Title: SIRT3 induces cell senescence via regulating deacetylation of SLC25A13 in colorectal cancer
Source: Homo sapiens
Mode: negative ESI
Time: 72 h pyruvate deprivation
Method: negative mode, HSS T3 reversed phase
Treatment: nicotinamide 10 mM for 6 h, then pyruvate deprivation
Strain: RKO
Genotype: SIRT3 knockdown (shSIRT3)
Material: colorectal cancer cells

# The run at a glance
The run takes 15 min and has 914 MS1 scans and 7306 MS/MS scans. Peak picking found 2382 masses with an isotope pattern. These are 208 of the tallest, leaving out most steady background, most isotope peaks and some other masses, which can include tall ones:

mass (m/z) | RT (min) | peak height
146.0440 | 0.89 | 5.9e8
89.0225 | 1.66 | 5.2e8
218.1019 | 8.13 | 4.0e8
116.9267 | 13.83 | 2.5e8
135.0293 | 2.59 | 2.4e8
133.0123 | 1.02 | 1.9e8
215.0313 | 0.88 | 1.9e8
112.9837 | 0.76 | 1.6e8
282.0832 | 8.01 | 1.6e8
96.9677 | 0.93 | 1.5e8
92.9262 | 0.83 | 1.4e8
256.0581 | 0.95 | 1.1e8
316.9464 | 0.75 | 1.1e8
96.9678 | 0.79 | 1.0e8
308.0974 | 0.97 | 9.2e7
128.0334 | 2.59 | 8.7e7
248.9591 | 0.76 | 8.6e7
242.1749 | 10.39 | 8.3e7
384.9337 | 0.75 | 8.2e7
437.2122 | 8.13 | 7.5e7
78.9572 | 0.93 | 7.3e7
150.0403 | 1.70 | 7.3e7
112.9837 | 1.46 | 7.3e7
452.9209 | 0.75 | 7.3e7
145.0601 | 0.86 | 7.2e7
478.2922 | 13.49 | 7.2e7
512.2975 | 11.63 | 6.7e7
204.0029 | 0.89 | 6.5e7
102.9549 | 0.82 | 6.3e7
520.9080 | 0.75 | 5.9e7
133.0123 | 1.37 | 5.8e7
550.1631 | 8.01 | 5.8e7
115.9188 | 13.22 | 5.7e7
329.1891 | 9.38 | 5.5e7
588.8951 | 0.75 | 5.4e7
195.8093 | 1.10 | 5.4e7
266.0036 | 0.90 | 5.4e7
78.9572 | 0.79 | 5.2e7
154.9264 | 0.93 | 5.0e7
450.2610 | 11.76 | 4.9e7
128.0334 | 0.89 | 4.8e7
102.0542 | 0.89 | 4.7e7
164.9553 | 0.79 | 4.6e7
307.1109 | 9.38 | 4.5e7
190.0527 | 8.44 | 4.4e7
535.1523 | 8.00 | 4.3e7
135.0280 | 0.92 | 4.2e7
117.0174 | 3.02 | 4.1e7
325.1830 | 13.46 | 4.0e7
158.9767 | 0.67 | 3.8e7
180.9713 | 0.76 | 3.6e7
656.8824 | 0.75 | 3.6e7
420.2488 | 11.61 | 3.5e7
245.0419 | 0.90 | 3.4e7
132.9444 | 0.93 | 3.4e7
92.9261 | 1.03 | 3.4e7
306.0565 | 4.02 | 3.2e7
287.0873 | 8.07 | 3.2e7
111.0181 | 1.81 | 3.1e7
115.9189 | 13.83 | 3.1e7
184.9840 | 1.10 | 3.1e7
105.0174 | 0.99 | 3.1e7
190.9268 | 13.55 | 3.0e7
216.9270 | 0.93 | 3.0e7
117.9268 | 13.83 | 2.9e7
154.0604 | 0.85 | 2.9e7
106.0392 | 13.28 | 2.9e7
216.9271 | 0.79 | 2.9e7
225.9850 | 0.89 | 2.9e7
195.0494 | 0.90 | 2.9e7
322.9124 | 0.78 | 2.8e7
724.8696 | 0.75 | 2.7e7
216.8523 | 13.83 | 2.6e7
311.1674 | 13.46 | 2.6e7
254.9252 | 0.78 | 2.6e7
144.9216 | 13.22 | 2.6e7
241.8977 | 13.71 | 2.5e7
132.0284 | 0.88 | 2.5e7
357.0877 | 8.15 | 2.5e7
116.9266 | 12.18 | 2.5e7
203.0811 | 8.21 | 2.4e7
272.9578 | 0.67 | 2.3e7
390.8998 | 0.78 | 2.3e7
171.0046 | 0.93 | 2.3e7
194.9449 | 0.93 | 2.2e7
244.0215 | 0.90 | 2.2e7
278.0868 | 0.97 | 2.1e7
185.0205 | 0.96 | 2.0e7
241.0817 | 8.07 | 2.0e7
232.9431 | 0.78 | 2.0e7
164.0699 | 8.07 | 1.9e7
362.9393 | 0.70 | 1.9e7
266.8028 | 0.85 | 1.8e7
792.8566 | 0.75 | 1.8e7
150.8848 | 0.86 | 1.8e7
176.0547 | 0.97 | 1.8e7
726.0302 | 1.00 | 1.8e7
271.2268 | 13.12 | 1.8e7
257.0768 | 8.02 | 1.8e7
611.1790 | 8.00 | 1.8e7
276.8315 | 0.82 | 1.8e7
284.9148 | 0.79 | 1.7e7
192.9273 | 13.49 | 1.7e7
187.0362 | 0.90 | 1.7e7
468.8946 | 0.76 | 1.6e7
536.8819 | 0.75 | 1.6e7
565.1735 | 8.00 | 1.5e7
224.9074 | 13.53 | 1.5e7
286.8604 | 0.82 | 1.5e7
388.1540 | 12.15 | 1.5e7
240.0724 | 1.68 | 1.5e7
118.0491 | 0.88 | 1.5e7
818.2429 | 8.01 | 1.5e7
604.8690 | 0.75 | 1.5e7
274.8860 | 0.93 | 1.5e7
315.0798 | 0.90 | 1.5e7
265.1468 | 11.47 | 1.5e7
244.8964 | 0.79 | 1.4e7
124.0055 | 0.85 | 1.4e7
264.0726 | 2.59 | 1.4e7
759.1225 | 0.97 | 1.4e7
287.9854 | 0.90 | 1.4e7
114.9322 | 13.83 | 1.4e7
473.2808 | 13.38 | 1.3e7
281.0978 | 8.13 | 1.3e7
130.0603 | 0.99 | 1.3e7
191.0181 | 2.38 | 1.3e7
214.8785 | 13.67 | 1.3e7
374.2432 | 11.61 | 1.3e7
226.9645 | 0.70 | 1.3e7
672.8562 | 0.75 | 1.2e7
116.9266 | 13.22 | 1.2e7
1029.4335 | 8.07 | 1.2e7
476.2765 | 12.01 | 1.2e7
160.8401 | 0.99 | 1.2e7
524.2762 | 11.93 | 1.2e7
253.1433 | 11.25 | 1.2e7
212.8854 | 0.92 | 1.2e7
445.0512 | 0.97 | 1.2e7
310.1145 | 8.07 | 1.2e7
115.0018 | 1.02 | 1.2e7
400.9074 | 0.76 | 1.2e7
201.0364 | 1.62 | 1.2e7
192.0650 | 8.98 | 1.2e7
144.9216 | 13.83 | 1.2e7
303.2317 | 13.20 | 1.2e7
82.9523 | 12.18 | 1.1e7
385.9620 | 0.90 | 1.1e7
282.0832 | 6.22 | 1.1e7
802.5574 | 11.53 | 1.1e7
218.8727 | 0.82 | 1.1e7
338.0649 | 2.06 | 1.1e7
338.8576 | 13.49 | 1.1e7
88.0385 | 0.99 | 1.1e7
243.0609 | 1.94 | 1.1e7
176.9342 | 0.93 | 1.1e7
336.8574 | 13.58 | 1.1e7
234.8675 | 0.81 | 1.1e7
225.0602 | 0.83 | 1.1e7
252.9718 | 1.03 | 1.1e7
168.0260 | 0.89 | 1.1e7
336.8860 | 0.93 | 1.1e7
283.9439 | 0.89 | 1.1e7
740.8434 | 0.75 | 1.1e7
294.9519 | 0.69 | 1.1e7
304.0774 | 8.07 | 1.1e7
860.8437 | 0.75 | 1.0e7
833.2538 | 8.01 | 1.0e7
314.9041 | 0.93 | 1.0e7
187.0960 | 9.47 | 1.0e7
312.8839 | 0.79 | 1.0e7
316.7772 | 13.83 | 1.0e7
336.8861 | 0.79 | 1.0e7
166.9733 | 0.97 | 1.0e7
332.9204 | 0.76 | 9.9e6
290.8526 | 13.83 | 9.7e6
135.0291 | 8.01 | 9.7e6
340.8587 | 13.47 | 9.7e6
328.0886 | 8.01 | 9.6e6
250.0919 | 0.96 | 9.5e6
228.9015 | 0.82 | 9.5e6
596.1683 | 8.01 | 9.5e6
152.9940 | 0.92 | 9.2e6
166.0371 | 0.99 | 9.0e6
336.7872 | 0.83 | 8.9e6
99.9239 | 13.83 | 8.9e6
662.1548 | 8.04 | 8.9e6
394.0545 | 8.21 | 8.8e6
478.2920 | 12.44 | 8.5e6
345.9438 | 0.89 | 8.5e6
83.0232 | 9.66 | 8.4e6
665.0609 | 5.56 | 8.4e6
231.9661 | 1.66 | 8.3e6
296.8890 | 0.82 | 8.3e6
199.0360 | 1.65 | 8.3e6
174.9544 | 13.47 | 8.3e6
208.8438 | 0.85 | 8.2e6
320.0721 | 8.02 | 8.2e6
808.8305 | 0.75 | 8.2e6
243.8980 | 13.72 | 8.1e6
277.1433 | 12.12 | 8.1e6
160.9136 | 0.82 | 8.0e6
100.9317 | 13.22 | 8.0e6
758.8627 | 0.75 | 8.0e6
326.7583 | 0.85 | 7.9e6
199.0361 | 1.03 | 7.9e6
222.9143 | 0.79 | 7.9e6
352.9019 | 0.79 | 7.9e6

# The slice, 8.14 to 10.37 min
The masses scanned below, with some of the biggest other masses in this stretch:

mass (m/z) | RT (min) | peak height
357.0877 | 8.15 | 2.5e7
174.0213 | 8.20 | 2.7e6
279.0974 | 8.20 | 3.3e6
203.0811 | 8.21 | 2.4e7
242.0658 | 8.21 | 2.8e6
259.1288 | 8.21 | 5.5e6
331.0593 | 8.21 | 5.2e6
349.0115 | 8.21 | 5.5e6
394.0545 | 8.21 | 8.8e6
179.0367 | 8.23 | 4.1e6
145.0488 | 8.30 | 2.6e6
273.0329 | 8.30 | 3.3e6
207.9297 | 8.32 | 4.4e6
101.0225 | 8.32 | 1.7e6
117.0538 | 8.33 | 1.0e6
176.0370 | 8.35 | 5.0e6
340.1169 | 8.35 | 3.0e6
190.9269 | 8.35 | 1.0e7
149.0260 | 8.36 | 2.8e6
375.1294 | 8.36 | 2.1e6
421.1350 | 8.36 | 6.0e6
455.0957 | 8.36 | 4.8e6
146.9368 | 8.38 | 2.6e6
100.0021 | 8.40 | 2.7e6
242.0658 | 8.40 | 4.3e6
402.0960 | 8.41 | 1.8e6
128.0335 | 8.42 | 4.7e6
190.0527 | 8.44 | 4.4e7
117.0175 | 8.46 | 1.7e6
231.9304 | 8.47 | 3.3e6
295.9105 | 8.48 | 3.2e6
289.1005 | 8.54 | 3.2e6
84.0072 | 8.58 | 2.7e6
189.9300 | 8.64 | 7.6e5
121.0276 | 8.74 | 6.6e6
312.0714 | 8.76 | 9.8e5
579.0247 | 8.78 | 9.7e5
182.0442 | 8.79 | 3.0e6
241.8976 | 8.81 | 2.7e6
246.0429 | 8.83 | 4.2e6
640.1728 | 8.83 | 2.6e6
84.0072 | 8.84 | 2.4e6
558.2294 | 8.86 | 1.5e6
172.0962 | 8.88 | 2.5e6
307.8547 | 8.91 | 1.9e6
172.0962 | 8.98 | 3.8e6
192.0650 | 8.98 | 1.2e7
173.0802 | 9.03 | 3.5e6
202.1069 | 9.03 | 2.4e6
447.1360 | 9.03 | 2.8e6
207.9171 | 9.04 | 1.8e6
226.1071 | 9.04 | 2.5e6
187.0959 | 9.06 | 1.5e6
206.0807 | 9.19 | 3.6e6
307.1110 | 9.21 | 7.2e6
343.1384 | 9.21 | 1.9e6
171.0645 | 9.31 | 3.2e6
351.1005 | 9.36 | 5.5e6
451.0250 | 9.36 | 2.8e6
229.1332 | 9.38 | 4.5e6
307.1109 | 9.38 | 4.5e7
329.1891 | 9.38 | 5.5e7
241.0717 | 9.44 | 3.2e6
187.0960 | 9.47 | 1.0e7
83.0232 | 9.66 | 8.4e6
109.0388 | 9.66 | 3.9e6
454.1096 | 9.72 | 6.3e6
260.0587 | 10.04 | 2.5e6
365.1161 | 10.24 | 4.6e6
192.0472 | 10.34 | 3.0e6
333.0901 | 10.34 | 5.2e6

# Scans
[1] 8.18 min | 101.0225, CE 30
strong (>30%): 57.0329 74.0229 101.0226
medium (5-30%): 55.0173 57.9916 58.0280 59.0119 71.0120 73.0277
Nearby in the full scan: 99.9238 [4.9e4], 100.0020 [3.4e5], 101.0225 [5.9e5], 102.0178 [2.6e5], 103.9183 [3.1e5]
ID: Mass differences fit CO to 73.0277, C2H2O to 59.0119, CO2 to 57.0329.

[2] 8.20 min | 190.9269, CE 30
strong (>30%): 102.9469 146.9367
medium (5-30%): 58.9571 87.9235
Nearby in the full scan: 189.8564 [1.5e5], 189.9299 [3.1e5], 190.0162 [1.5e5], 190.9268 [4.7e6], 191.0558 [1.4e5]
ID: Likely inorganic or metal-containing ion. Confidence 0.80.

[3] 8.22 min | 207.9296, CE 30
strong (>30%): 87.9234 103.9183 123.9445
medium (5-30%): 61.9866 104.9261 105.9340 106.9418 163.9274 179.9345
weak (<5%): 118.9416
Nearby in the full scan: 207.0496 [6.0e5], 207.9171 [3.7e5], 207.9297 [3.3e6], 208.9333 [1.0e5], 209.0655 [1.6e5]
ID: Likely inorganic or metal-containing ion. Confidence 0.80.

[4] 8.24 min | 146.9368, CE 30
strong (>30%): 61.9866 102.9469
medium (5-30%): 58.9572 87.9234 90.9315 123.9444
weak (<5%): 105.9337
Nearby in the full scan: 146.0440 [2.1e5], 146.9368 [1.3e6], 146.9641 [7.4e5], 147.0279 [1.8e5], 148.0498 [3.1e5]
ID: Likely inorganic or metal-containing ion. Confidence 0.80.

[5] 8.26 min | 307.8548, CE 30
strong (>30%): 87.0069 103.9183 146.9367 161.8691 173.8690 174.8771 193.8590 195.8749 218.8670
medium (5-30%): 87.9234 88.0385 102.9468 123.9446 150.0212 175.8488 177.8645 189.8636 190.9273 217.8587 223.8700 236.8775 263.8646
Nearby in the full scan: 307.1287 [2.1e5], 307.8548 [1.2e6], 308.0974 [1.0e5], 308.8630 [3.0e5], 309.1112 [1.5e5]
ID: Likely inorganic or metal-containing ion. Confidence 0.80.

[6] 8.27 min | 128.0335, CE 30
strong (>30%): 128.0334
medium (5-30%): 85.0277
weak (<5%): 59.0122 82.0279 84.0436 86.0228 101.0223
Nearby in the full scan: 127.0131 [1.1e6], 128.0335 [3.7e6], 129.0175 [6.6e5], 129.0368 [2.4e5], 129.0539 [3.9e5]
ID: Mass differences fit HCN to 101.0223, C2H2O to 86.0228, HNCO to 85.0277, CH2O2 to 82.0279.

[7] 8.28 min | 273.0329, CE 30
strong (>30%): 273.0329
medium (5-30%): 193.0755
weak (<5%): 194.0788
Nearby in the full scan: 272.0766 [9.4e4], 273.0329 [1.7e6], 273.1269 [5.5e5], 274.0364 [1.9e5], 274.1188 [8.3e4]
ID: [M-H]- of C13H10N2O3S: Ensulizole, O=S(=O)(O)c1ccc2nc(-c3ccccc3)[nH]c2c1. Confidence 0.91. Likely class: Benzimidazoles.
Chance of each structure for C13H10N2O3S [M-H]-:
- Ensulizole, O=S(=O)(O)c1ccc2nc(-c3ccccc3)[nH]c2c1 (0.91)
- none of these (0.09)

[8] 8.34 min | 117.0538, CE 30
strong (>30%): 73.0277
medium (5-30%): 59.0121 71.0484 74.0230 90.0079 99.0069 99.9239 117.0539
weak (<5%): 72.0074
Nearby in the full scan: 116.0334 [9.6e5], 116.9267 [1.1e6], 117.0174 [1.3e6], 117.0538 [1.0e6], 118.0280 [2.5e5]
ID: Ion formula probably C5H9O3-. The spectrum may be mixed.

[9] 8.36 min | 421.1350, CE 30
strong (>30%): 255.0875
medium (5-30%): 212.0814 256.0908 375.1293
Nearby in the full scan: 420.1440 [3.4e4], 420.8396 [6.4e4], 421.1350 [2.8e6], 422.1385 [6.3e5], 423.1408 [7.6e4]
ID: Peaks explained: 375.1293 C17H19N4O6-, 255.0875 C13H11N4O2-, 212.0814 C12H10N3O-. Composition C18H21N4O8-; not identified further. Confidence 1.00.

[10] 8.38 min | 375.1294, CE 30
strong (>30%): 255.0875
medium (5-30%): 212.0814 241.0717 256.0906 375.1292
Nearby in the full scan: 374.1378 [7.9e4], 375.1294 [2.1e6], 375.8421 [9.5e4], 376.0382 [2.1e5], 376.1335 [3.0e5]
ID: Peaks explained: 255.0875 C13H11N4O2-, 212.0814 C12H10N3O-. Likely Riboflavin, Cc1cc2nc3c(=O)[nH]c(=O)nc-3n(CC(O)C(O)C(O)CO)c2cc1C (C17H20N4O6, [M-H]-). Confidence 0.79.
Chance of each structure for C17H20N4O6 [M-H]-:
- Riboflavin, Cc1cc2nc3c(=O)[nH]c(=O)nc-3n(CC(O)C(O)C(O)CO)c2cc1C (0.79)
- Cc1cc(CC(O)C(O)C(O)CO)c2nc3[nH]c(=O)[nH]c(=O)c3nc2c1C (0.07)
- Cc1cc2nc(-c3nnco3)c(=O)n(CC(O)C(O)C(O)CO)c2cc1C (0.04)
- none of these (0.10)

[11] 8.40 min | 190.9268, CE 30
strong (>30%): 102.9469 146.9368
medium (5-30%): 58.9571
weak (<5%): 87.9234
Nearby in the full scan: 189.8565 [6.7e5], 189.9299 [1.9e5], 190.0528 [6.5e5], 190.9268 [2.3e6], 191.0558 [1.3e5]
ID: Likely inorganic or metal-containing ion. Confidence 0.80.

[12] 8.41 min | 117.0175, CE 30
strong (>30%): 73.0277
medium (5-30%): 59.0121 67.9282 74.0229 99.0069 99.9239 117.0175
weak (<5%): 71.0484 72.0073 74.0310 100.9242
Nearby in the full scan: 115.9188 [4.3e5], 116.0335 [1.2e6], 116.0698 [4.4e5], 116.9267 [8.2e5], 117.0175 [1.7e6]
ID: Likely inorganic or metal-containing ion. A better scan would help confirm this. Confidence 0.78.

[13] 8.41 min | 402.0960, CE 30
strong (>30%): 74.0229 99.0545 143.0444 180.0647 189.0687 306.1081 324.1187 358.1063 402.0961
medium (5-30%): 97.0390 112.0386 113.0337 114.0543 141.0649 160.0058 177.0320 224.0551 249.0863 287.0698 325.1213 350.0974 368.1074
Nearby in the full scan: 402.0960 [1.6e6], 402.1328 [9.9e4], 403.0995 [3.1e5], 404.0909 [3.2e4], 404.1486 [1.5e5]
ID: Mass differences fit H2S to 368.1074, CO2 to 358.1063.

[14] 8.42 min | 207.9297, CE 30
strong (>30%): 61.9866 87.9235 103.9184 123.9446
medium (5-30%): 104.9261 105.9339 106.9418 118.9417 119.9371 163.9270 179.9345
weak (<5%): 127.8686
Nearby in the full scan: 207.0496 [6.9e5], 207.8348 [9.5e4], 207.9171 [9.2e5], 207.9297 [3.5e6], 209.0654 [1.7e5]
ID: Likely inorganic or metal-containing ion. Confidence 0.80.

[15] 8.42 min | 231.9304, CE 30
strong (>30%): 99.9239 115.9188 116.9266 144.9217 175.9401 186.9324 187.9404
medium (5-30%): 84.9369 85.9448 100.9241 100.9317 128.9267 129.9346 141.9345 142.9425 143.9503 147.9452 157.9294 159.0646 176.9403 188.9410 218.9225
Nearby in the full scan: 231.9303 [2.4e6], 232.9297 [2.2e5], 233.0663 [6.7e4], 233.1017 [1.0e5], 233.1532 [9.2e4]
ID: Likely inorganic or metal-containing ion. Confidence 0.80.

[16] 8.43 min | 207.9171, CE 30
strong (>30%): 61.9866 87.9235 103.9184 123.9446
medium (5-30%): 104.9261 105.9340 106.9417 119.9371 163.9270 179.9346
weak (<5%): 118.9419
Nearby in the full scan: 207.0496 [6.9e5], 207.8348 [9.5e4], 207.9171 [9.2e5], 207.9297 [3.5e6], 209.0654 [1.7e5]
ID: Likely inorganic or metal-containing ion. Confidence 0.80. The spectrum may be mixed.

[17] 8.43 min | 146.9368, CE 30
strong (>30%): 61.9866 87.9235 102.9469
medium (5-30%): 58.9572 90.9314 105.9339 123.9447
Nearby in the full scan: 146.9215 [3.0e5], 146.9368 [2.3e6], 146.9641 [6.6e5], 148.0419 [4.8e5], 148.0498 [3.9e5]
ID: Likely inorganic or metal-containing ion. Confidence 0.80.

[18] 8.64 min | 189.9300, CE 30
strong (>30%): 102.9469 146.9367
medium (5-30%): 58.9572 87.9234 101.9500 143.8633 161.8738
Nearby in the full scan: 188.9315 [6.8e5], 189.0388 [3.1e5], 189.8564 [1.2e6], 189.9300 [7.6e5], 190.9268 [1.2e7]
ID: Likely inorganic or metal-containing ion. Confidence 0.80. The spectrum may be mixed.

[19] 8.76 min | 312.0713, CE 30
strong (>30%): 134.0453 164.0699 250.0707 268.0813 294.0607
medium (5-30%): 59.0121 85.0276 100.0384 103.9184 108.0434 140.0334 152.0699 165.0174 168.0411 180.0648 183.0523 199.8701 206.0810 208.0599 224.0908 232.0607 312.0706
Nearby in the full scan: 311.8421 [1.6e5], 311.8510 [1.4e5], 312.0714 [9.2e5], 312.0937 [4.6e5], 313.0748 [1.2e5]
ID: Peaks explained: 164.0699 C9H10NO2-, 134.0453 C4H8NO4-. Composition C13H14NO8-; not identified further. Confidence 0.92.

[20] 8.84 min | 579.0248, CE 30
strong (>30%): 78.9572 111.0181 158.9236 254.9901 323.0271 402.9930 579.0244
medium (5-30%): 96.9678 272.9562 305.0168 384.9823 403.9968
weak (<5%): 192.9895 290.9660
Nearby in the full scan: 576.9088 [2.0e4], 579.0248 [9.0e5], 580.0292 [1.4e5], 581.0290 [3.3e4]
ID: The precursor loses C6H8O6 (an anhydro-hexuronic acid) to 402.9930. C15H22N2O18P2, seen as [M-H]-. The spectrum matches Uridine 5'-diphosphoglucuronic acid, O=C(O)C1OC(OP(=O)(O)OP(=O)(O)OCC2OC(n3ccc(=O)[nH]c3=O)C(O)C2O)C(O)C(O)C1O (MSI level 2). Stereochemistry is not determined.

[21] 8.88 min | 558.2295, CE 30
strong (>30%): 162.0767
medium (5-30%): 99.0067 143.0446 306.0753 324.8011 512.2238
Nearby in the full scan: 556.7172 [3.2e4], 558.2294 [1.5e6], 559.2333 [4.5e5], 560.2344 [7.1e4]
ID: Assigned ions: 512.2238 C24H30N7O6-, 306.0753 C18H12NO4-. Composition C25H32N7O8-; not identified further. Confidence 0.99. Likely class: Purine nucleosides.

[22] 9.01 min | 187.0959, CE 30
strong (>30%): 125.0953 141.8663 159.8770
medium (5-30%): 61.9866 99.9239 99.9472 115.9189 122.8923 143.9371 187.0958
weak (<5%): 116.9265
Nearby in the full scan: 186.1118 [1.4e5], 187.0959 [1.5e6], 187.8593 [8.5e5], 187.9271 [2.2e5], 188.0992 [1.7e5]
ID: Ion formula probably C9H15O4-. Much of the strong signal is not assigned to this ion.

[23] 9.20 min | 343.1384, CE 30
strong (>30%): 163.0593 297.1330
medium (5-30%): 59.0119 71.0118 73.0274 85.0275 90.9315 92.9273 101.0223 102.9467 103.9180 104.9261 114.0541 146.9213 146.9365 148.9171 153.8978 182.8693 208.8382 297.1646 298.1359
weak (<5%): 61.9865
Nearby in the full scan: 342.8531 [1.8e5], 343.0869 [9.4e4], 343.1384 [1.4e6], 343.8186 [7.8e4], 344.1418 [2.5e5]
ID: Assigned product ions: 297.1330 C15H21O6-, 163.0593 C6H11O5-. Composition C16H23O8-; not identified further. Confidence 0.98.

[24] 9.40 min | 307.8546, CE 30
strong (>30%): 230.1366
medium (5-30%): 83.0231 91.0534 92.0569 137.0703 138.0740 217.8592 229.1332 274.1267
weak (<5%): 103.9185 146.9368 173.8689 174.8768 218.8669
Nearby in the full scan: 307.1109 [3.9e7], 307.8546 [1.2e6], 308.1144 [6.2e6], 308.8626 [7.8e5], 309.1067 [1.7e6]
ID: Likely inorganic or metal-containing ion. A better scan would help confirm this. Confidence 0.78. The spectrum may be mixed.

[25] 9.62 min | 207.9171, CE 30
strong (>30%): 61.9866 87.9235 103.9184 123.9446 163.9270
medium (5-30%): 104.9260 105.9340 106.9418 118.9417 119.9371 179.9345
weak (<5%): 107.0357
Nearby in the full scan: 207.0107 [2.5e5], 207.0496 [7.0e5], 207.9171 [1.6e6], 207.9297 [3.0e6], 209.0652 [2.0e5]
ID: Likely inorganic or metal-containing ion. Confidence 0.80. The spectrum may be mixed.

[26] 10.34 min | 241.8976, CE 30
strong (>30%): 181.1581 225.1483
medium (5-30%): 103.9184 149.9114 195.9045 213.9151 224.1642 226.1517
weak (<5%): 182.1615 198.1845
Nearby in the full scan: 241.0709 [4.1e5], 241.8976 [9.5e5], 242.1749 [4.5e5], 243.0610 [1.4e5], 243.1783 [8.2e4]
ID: Likely inorganic or metal-containing ion. A better scan would help confirm this. Confidence 0.78.

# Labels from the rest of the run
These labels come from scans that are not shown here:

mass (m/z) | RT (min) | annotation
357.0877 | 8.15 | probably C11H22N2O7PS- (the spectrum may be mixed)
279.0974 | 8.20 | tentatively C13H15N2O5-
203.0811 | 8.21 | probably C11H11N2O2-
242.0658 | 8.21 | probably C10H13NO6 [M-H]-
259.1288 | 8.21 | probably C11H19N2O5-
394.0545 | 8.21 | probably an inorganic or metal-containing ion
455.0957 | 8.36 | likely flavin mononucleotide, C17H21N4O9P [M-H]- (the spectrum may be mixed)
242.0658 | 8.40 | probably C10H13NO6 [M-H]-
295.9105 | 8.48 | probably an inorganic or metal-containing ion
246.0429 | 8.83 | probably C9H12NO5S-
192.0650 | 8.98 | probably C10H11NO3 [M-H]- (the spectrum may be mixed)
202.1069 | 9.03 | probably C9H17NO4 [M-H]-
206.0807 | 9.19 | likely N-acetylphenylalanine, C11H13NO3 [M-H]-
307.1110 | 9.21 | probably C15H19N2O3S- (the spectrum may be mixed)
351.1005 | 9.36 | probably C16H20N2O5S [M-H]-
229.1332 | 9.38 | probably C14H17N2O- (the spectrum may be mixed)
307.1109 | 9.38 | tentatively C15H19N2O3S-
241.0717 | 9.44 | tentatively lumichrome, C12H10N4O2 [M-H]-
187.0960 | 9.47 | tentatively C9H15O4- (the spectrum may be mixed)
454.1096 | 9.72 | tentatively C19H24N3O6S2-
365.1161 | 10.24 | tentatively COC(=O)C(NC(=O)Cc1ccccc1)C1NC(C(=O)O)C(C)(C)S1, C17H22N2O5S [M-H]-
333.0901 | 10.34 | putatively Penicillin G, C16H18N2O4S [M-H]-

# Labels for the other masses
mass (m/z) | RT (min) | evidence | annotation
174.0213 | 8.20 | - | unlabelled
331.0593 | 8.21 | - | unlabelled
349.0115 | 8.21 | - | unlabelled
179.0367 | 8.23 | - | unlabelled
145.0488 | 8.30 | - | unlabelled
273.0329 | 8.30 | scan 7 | Ensulizole, C13H10N2O3S [M-H]-, usually a lab contaminant
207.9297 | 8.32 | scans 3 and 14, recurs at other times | probably an inorganic or metal-containing ion (perhaps background, or a peak's tail)
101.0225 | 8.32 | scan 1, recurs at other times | unlabelled (perhaps background, or a peak's tail)
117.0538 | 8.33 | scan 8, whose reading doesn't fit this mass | unlabelled
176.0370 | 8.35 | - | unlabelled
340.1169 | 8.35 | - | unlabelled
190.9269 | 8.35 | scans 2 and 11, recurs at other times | probably an inorganic or metal-containing ion (perhaps background, or a peak's tail)
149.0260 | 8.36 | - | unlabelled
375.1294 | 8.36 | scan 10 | likely Riboflavin, C17H20N4O6 [M-H]-
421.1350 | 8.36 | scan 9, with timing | probably [M+HCOO]- of the molecule that gives 375.1294 (likely Riboflavin)
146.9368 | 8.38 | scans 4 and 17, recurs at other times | probably an inorganic or metal-containing ion (perhaps background, or a peak's tail)
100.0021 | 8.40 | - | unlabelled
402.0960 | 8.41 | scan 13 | unlabelled
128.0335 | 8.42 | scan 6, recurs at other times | unlabelled (perhaps background, or a peak's tail)
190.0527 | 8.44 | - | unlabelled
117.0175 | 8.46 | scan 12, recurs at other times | probably an inorganic or metal-containing ion (perhaps background, or a peak's tail)
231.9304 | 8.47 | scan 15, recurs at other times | probably an inorganic or metal-containing ion (perhaps background, or a peak's tail)
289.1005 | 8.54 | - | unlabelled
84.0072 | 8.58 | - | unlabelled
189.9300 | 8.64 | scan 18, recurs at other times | probably an inorganic or metal-containing ion (perhaps background, or a peak's tail)
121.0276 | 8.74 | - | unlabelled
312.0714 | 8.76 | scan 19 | C13H14NO8-
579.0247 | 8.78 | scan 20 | putatively Uridine 5'-diphosphoglucuronic acid or an isomer, C15H22N2O18P2 [M-H]-
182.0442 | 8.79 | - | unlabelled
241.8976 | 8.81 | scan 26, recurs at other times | probably an inorganic or metal-containing ion (perhaps background, or a peak's tail)
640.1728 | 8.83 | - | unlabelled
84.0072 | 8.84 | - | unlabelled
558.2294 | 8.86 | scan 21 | C25H32N7O8-
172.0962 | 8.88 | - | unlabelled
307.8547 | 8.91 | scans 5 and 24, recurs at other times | probably an inorganic or metal-containing ion (perhaps background, or a peak's tail)
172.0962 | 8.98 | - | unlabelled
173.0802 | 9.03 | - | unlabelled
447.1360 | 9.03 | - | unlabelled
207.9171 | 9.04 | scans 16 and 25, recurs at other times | probably an inorganic or metal-containing ion (perhaps background, or a peak's tail)
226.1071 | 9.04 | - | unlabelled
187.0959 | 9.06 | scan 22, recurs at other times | tentatively C9H15O4- (the spectrum may be mixed) (perhaps background, or a peak's tail)
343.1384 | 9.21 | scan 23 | C16H23O8-
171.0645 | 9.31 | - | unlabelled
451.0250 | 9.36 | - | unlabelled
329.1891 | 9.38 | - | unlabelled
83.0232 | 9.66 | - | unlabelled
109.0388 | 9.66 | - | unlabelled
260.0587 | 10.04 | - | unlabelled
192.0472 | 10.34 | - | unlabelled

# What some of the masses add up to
- At 8.36 min, 2 masses probably come from one molecule, likely Riboflavin (C17H20N4O6): 375.1294 [M-H]- and 421.1350 [M+HCOO]-.